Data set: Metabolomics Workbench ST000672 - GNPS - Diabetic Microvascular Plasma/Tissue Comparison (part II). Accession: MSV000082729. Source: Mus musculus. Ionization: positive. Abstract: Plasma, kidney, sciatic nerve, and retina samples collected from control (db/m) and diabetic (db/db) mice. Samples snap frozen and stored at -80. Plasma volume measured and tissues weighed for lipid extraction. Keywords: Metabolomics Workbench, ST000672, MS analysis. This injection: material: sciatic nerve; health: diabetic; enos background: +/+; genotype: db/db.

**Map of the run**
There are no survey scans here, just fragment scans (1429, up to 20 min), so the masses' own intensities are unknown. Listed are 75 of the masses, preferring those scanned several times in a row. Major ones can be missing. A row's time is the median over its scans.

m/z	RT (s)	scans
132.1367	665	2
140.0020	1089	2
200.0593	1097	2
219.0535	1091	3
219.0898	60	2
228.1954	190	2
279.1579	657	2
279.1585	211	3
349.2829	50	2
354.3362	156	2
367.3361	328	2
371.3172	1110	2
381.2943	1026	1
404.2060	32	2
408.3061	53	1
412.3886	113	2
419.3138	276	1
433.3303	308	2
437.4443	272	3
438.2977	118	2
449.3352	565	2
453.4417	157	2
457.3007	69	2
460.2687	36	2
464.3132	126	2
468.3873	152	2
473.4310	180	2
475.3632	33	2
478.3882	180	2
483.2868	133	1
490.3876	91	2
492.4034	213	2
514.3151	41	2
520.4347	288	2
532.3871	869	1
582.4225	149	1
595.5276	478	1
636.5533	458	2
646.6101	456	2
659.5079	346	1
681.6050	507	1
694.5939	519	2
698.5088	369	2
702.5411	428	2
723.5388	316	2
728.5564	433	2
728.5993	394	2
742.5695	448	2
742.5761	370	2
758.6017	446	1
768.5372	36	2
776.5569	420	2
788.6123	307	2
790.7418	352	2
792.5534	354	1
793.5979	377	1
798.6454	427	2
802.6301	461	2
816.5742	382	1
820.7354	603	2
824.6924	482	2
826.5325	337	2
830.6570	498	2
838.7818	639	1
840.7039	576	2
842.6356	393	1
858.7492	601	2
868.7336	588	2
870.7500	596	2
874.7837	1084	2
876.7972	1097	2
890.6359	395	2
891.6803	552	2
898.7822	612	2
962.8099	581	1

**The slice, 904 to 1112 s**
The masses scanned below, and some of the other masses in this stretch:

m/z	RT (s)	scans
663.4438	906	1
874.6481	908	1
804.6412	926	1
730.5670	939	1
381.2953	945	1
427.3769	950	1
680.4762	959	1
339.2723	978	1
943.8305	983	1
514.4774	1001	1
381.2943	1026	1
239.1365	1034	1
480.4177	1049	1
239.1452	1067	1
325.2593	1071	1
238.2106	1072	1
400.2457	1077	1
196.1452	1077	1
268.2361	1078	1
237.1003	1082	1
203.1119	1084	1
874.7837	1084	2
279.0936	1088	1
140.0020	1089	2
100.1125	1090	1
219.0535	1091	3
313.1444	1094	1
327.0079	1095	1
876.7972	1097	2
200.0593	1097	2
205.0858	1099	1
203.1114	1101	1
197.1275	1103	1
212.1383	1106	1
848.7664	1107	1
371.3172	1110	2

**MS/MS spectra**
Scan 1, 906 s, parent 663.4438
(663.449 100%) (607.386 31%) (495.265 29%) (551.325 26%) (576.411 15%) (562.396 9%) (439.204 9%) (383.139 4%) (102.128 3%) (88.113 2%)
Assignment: Losses from the precursor: C4H8 to 607.386. Fragments with one fitting formula: 102.128 C6H16N+, 88.113 C5H14N+. No formula scored well. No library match.

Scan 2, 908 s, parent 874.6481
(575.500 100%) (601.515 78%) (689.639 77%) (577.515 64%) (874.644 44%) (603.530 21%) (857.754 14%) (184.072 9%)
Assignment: phosphatidylserine; PS 42:1; C48H92NO10P; [M+H]+.
Annotated peaks:
- 575.500: C37H67O4+
- 577.515: C37H69O4+
- 601.515: C39H69O4+
- 874.644: C48H93NO10P+ precursor

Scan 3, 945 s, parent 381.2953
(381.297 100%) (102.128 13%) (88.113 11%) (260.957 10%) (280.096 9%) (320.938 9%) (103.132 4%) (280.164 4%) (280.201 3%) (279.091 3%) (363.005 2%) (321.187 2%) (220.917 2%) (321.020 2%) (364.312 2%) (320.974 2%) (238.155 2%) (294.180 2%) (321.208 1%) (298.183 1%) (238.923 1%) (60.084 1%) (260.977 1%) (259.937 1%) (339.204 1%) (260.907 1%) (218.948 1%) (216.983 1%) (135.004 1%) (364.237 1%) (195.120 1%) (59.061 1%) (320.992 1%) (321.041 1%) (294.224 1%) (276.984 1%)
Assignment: Fragments with one fitting formula: 102.128 C6H16N+, 88.113 C5H14N+. No formula scored well. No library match.

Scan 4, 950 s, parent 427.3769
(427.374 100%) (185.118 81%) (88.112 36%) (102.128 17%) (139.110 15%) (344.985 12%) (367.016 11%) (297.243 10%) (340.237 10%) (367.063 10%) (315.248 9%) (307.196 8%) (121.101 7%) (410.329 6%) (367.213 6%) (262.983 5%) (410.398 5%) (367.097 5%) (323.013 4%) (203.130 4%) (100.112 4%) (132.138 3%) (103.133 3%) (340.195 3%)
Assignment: Best ion formula, uncertain: C26H51O4+. This ion alone may not settle the call.

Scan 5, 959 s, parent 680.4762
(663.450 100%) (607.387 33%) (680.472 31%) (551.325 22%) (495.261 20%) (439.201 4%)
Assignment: [M+NH4]+ of C42H63O4P; probably Tris(2,4-di-tert-butylphenyl)phosphate, CC(C)(C)c1ccc(OP(=O)(Oc2ccc(C(C)(C)C)cc2C(C)(C)C)Oc2ccc(C(C)(C)C)cc2C(C)(C)C)c(C(C)(C)C)c1 or a near isomer. Likely class: Organic phosphoric acids and derivatives.
Structure candidates for C42H63O4P [M+NH4]+, most likely first:
- Tris(2,4-di-tert-butylphenyl)phosphate, CC(C)(C)c1ccc(OP(=O)(Oc2ccc(C(C)(C)C)cc2C(C)(C)C)Oc2ccc(C(C)(C)C)cc2C(C)(C)C)c(C(C)(C)C)c1: 36%
- tris(3,5-ditert-butylphenyl) phosphate, CC(C)(C)c1cc(OP(=O)(Oc2cc(C(C)(C)C)cc(C(C)(C)C)c2)Oc2cc(C(C)(C)C)cc(C(C)(C)C)c2)cc(C(C)(C)C)c1: 4%
- something else: 60%
Annotated peaks:
- 439.201: C26H32O4P+
- 551.325: C34H48O4P+
- 607.387: C38H56O4P+ (loss of C4H11N)
- 663.450: C42H64O4P+ (loss of NH3)

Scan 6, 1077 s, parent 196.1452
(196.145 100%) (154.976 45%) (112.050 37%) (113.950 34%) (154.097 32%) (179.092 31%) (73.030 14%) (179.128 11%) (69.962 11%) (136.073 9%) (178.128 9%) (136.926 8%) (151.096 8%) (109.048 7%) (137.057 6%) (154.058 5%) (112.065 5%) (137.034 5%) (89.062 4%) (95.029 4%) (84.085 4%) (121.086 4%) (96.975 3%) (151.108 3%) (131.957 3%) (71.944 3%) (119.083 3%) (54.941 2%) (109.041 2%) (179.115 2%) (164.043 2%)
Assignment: Fragments with one fitting formula: 112.050 C4H6N3O+. No formula scored well. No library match.

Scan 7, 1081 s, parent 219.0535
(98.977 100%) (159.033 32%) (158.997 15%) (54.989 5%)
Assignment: Reads as metal adduct ion.

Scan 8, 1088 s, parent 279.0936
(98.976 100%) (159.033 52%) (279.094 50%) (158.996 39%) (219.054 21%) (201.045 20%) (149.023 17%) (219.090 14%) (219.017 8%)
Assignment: The ion is C18H16OP+. Much of the strong signal is not assigned to this ion.

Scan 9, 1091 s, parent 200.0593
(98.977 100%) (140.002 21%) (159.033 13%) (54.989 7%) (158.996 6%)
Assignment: Likely calcium adduct ion: CaC7H14NO3+.

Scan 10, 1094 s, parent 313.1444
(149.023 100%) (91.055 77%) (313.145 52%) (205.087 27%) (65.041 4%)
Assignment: Fragments with one fitting formula: 91.055 C7H7+. Commonly read as 91.055 (benzyl or tropylium), though other structures fit. Formula candidates: C16H25O4S+, score 0.12. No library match.

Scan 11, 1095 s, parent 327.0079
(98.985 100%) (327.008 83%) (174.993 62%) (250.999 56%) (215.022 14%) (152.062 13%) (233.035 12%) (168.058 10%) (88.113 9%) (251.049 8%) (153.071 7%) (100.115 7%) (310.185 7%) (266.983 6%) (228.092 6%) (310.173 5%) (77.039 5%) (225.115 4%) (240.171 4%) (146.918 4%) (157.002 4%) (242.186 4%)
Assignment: Ion C9H19Cl3O4P+, likely [M+H]+ of C9H18Cl3O4P; structure open.

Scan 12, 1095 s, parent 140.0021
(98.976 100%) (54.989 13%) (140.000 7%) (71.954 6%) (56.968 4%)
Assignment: Reads as inorganic or metal-containing ion.

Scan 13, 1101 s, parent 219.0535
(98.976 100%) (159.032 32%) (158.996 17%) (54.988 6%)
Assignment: Reads as metal adduct ion.

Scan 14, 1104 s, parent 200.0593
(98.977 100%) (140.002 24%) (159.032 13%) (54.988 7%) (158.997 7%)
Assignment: Likely calcium adduct ion: CaC7H14NO3+.

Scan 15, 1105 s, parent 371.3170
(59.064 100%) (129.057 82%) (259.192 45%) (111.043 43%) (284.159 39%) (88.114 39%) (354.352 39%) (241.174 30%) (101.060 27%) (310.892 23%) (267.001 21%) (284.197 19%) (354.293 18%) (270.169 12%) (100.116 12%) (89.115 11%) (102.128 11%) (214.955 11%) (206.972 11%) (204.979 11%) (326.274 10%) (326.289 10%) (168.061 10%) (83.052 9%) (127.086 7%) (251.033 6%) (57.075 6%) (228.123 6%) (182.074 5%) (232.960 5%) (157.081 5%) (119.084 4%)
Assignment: Losses from the precursor: NH3 to 354.293. Fragments with one fitting formula: 102.128 C6H16N+, 101.060 C5H9O2+. No formula scored well. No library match.

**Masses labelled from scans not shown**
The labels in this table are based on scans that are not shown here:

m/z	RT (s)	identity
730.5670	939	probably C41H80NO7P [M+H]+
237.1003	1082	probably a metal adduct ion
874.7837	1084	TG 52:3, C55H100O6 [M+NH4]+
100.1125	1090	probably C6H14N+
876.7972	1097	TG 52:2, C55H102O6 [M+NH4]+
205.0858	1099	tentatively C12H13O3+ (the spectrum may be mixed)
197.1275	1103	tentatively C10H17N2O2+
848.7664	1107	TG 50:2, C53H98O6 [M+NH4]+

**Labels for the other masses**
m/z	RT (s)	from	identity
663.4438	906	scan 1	unlabelled
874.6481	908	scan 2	PS 42:1, C48H92NO10P [M+H]+
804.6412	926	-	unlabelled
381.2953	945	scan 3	unlabelled
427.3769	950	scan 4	tentatively C26H51O4+
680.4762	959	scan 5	likely Tris(2,4-di-tert-butylphenyl)phosphate or an isomer, C42H63O4P [M+NH4]+, usually a lab contaminant
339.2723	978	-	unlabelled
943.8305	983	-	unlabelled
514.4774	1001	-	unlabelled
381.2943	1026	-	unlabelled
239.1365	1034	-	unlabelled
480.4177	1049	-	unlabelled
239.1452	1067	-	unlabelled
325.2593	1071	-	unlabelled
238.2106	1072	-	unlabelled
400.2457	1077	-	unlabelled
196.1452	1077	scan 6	unlabelled
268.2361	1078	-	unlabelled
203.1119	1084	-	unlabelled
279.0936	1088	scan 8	probably C18H16OP+ (the spectrum may be mixed)
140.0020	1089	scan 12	probably an inorganic or metal-containing ion
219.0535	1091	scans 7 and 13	probably a metal adduct ion
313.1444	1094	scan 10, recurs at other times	unlabelled (perhaps background, or a peak's tail)
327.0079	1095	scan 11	probably C9H18Cl3O4P [M+H]+
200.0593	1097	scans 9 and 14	probably a calcium adduct ion
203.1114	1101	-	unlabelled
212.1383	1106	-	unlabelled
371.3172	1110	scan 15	unlabelled